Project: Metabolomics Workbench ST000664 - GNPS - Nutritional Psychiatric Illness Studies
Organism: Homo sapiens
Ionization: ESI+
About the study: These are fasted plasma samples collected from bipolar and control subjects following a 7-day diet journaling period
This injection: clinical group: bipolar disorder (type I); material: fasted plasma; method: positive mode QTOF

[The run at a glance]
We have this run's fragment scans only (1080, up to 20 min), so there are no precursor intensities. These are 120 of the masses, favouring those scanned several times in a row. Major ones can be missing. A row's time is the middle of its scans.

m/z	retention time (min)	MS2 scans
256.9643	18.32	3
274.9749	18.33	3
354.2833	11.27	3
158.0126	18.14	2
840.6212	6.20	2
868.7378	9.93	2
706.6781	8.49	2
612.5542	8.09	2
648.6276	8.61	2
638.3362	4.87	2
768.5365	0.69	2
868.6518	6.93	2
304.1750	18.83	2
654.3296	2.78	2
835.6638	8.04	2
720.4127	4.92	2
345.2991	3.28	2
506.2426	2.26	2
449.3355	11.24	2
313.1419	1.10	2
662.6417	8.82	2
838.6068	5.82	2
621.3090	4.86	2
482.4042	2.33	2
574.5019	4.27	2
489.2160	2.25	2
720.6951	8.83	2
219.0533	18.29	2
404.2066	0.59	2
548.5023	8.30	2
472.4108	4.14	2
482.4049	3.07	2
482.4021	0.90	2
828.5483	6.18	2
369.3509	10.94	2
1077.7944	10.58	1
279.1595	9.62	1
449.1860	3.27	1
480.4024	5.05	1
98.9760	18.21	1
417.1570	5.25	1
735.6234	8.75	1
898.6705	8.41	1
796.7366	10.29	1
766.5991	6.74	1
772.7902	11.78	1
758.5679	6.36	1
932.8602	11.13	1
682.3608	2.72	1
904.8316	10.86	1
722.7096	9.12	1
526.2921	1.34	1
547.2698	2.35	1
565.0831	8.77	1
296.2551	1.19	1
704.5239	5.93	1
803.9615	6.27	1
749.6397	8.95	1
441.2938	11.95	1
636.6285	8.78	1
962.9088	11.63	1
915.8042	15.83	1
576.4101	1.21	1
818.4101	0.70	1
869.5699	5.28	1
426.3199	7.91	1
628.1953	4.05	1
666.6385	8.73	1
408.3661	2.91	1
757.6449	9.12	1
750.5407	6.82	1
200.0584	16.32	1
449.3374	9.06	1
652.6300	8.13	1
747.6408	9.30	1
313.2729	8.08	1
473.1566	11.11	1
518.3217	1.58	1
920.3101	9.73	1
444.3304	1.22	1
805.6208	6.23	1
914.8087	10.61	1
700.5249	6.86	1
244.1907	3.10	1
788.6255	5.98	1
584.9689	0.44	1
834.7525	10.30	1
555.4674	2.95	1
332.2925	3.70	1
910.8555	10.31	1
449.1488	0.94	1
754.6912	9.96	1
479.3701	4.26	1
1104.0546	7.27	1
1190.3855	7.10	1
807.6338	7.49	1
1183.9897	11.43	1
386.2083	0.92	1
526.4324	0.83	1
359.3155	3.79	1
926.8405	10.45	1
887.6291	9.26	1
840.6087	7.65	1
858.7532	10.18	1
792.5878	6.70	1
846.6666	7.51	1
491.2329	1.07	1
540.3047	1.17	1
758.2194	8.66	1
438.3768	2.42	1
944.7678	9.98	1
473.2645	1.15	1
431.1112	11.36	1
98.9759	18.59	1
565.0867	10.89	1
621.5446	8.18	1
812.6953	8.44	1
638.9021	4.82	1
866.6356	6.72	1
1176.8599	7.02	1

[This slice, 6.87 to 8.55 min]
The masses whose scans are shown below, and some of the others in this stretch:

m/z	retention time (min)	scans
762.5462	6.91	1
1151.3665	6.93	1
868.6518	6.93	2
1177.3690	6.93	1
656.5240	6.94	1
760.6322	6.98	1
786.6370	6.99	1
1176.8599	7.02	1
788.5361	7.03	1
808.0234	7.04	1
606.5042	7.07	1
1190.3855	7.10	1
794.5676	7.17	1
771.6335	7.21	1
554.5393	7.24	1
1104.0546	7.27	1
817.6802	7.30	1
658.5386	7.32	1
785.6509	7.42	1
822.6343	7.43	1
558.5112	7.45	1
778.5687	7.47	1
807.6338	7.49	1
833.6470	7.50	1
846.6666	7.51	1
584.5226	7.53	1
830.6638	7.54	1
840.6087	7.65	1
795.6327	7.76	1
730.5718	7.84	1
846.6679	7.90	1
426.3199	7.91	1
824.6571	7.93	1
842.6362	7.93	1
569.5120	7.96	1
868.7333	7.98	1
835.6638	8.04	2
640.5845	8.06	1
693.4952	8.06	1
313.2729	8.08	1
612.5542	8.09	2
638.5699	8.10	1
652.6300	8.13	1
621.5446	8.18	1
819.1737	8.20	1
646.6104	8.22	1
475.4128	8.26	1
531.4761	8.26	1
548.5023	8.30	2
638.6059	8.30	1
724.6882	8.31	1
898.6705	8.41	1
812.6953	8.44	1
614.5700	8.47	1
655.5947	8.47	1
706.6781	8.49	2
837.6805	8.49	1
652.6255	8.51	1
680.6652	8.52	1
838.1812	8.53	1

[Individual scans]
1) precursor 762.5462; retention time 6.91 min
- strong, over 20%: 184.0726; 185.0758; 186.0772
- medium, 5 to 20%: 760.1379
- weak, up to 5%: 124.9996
Tentative composition C44H77NO7P+. Likely class: Glycerophospholipids.
Peaks:
m/z 184.0726 C5H15NO4P+
m/z 124.9996 C2H6O4P+

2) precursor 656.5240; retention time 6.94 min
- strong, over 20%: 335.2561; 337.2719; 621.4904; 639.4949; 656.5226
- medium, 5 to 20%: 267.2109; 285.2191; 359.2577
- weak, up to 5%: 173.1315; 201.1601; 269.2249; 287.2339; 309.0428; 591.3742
Fragments are those of a diacylglycerol. Mass fits DG 18:2_20:5, C41H66O5, as [M+NH4]+.
Peaks:
m/z 656.5226 C41H70NO5+ (precursor)
m/z 639.4949 C41H67O5+ (loss of NH3)
m/z 621.4904 C41H65O4+ (loss of H2O + NH3)
m/z 359.2577 C23H35O3+
m/z 337.2719 C21H37O3+
m/z 335.2561 C21H35O3+
m/z 269.2249 C20H29+
m/z 267.2109 C20H27+
m/z 173.1315 C13H17+

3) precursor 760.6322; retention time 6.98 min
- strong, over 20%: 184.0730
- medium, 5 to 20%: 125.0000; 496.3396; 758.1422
Ion C42H87N3O6P+, likely [M+NH4]+ of C42H83N2O6P; structure open.
Peaks:
m/z 184.0730 C5H15NO4P+
m/z 125.0000 C2H6O4P+

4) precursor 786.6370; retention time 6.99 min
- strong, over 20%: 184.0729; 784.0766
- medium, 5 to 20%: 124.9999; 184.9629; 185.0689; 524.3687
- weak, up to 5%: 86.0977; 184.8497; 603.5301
Tentative composition C45H89NO7P+. This ion alone may not settle the call.
Peaks:
m/z 524.3687 C26H55NO7P+
m/z 184.0729 C5H15NO4P+
m/z 124.9999 C2H6O4P+

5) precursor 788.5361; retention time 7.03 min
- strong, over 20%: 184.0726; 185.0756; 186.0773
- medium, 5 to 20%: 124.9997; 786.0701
Likely the lipid PS 36:2 (C42H78NO10P, [M+H]+). A better scan would help confirm this.
Peaks:
m/z 184.0726 C5H15NO4P+
m/z 124.9997 C2H6O4P+

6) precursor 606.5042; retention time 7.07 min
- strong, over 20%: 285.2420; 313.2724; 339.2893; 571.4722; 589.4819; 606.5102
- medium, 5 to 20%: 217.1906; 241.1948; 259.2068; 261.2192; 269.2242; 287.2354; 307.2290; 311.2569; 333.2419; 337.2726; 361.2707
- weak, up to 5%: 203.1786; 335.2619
[M+NH4]+ of DG 34:4, C37H64O5 (rule-based lipid annotation).
Peaks:
m/z 606.5102 C37H68NO5+ (precursor)
m/z 589.4819 C37H65O5+ (loss of NH3)
m/z 571.4722 C37H63O4+ (loss of H2O + NH3)
m/z 339.2893 C21H39O3+
m/z 337.2726 C21H37O3+
m/z 333.2419 C21H33O3+
m/z 313.2724 C19H37O3+
m/z 311.2569 C19H35O3+
m/z 287.2354 C20H31O+
m/z 285.2420 C17H33O3+
m/z 259.2068 C18H27O+
m/z 241.1948 C18H25+
m/z 203.1786 C15H23+

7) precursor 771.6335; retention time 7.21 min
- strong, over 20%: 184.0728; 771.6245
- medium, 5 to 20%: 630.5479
Fragments are those of a sphingomyelin. Mass fits SM 39:2;O2, C44H87N2O6P, as [M+H]+.
Peaks:
m/z 184.0728 C5H15NO4P+

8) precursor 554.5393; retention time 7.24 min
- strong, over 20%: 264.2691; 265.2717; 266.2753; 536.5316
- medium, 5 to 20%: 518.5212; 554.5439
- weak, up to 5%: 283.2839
Tentative composition C35H70NO3+. The selected precursor is its M+2 isotope peak.

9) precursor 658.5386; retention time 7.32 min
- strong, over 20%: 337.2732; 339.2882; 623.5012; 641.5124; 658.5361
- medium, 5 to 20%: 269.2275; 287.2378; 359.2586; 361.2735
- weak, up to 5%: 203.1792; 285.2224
Fragments are those of a diacylglycerol. Mass fits DG 38:6, C41H68O5, as [M+NH4]+.
Peaks:
m/z 658.5361 C41H72NO5+ (precursor)
m/z 641.5124 C41H69O5+ (loss of NH3)
m/z 623.5012 C41H67O4+ (loss of H2O + NH3)
m/z 361.2735 C23H37O3+
m/z 359.2586 C23H35O3+
m/z 339.2882 C21H39O3+
m/z 337.2732 C21H37O3+
m/z 287.2378 C20H31O+
m/z 285.2224 C20H29O+
m/z 269.2275 C20H29+
m/z 203.1792 C15H23+

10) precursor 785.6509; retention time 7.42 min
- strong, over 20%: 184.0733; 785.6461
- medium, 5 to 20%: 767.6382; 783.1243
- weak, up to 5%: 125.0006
Fragments are those of a sphingomyelin. Mass fits SM 40:2;O2, C45H89N2O6P, as [M+H]+.
Peaks:
m/z 785.6461 C45H90N2O6P+ (precursor)
m/z 767.6382 C45H88N2O5P+ (loss of H2O)
m/z 184.0733 C5H15NO4P+
m/z 125.0006 C2H6O4P+

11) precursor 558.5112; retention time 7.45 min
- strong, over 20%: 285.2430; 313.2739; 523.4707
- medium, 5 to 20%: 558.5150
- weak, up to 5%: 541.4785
Tentative composition C33H68NO5+.
Peaks:
m/z 558.5150 C33H68NO5+ (precursor)
m/z 523.4707 C33H63O4+ (loss of H2O + NH3)
m/z 313.2739 C19H37O3+
m/z 285.2430 C17H33O3+

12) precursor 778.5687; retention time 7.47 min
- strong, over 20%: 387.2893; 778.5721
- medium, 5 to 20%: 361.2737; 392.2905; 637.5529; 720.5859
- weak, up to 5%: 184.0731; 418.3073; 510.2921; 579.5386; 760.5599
Ion formula C45H81NO7P+; adduct and structure open. Likely class: Glycerophospholipids.
Peaks:
m/z 778.5721 C45H81NO7P+ (precursor)
m/z 760.5599 C45H79NO6P+ (loss of H2O)
m/z 418.3073 C22H45NO4P+
m/z 392.2905 C20H43NO4P+
m/z 387.2893 C25H39O3+
m/z 361.2737 C23H37O3+
m/z 184.0731 C5H15NO4P+

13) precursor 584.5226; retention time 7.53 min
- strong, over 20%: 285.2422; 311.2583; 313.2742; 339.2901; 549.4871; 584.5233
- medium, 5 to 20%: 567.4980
Fragments are those of a diacylglycerol. Mass fits DG 32:1, C35H66O5, as [M+NH4]+.
Peaks:
m/z 584.5233 C35H70NO5+ (precursor)
m/z 567.4980 C35H67O5+ (loss of NH3)
m/z 549.4871 C35H65O4+ (loss of H2O + NH3)
m/z 339.2901 C21H39O3+
m/z 313.2742 C19H37O3+
m/z 311.2583 C19H35O3+
m/z 285.2422 C17H33O3+

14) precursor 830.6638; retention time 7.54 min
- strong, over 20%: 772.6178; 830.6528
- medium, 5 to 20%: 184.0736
Ion C47H93NO8P+, likely [M+H]+ of C47H92NO8P; structure open. Likely class: Glycerophospholipids.
Peaks:
m/z 830.6528 C47H93NO8P+ (precursor)
m/z 772.6178 C44H87NO7P+ (loss of C3H6O)
m/z 184.0736 C5H15NO4P+

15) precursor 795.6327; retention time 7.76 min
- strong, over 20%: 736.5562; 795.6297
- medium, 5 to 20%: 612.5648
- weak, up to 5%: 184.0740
Ion formula C44H89N2NaO6P+; adduct and structure open.

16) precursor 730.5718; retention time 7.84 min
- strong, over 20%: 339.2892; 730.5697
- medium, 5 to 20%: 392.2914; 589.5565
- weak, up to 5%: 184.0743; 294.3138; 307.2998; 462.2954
Ion formula C41H81NO7P+; adduct and structure open. Likely class: Glycerophospholipids.
Peaks:
m/z 730.5697 C41H81NO7P+ (precursor)
m/z 589.5565 C39H73O3+ (loss of C2H8NO4P)
m/z 462.2954 C23H45NO6P+
m/z 392.2914 C20H43NO4P+
m/z 339.2892 C21H39O3+
m/z 307.2998 C21H39O+
m/z 294.3138 C20H40N+
m/z 184.0743 C5H15NO4P+

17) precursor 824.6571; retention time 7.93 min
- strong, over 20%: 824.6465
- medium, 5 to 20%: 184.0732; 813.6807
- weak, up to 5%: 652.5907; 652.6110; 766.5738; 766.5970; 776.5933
Ion C48H91NO7P+, likely [M+H]+ of C48H90NO7P; structure open.
Peaks:
m/z 824.6465 C48H91NO7P+ (precursor)
m/z 776.5933 C46H83NO6P+
m/z 766.5738 C44H81NO7P+ (loss of C4H10)
m/z 184.0732 C5H15NO4P+

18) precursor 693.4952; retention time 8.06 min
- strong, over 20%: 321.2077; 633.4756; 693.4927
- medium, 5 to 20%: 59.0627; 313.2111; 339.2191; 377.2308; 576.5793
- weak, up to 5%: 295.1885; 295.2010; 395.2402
Mass differences fit C2H4O2 to 633.4756. Candidate ion formulas, none certain: C39H70N2O6P+, score 0.09. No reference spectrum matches.

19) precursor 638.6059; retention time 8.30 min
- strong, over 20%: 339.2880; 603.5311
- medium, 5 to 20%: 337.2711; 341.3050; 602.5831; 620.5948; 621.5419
Tentative composition C40H80NO4+.

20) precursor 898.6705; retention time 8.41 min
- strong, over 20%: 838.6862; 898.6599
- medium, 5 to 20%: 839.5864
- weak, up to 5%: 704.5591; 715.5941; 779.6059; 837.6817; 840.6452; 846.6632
Tentative composition C52H94NNaO7P+.

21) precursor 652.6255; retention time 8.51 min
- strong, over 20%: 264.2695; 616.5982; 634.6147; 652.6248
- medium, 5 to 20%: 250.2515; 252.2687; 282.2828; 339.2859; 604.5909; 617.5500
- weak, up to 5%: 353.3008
Ion C41H82NO4+, likely [M+H]+ of C41H81NO4; structure open. A better scan would help confirm this.
Peaks:
m/z 652.6248 C41H82NO4+ (precursor)
m/z 634.6147 C41H80NO3+ (loss of H2O)
m/z 264.2695 C18H34N+
m/z 252.2687 C17H34N+
m/z 250.2515 C17H32N+

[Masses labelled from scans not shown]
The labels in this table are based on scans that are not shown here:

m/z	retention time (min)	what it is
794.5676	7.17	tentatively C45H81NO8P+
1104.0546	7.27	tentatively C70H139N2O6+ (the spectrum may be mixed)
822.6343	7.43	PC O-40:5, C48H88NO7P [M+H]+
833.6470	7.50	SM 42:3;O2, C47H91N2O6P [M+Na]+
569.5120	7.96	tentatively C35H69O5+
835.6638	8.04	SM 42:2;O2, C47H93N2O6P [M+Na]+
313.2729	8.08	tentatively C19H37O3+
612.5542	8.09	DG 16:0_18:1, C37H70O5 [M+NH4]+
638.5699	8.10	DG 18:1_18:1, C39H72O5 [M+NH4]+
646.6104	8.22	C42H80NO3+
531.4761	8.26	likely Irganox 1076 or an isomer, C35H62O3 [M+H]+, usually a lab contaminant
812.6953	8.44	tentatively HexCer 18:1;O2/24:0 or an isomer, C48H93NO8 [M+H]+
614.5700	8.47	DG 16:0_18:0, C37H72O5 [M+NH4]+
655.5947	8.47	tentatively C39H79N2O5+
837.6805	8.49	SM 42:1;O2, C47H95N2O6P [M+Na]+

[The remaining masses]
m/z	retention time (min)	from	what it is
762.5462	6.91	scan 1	tentatively C44H77NO7P+
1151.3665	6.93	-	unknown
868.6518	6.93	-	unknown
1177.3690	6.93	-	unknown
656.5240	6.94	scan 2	DG 18:2_20:5, C41H66O5 [M+NH4]+
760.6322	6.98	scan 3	probably C42H83N2O6P [M+NH4]+
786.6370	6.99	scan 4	tentatively C45H89NO7P+
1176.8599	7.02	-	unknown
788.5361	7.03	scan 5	likely PS 36:2, C42H78NO10P [M+H]+
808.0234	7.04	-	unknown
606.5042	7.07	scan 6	DG 34:4, C37H64O5 [M+NH4]+
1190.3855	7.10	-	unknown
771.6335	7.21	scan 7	SM 39:2;O2, C44H87N2O6P [M+H]+
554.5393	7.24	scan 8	perhaps an isotope peak of C35H70NO3+
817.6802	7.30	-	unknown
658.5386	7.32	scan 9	DG 38:6, C41H68O5 [M+NH4]+
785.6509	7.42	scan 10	SM 40:2;O2, C45H89N2O6P [M+H]+
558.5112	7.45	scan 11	tentatively C33H68NO5+
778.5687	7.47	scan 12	C45H81NO7P+
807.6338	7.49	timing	probably [M+Na]+ of the molecule that gives 785.6509 (SM 40:2;O2)
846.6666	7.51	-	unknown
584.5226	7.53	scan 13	DG 32:1, C35H66O5 [M+NH4]+
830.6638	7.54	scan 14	probably C47H92NO8P [M+H]+
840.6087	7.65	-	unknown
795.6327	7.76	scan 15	probably C44H89N2NaO6P+
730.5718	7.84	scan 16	C41H81NO7P+
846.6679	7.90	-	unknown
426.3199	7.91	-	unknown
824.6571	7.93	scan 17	probably C48H90NO7P [M+H]+
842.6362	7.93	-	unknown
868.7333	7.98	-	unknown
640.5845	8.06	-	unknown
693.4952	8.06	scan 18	unknown
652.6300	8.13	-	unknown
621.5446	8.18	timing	probably [M+H]+ of the molecule that gives 638.5699 (DG 18:1_18:1)
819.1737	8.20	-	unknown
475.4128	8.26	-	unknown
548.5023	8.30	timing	probably [M+NH4]+ of the molecule that gives 531.4761 (likely Irganox 1076 or an isomer), usually a lab contaminant
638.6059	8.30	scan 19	tentatively C40H80NO4+
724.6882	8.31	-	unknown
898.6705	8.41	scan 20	tentatively C52H94NNaO7P+
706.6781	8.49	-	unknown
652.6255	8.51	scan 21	probably C41H81NO4 [M+H]+
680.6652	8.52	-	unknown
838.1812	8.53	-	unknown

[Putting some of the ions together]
- At 7.42 min, 2 masses probably come from one molecule, SM 40:2;O2 (C45H89N2O6P): 785.6509 [M+H]+ and 807.6338 [M+Na]+.
- At 8.10 min, 2 masses probably come from one molecule, DG 18:1_18:1 (C39H72O5): 638.5699 [M+NH4]+ and 621.5446 [M+H]+.
- At 8.26 min, 2 masses probably come from one molecule, likely Irganox 1076 or an isomer (C35H62O3), usually a lab contaminant: 531.4761 [M+H]+ and 548.5023 [M+NH4]+.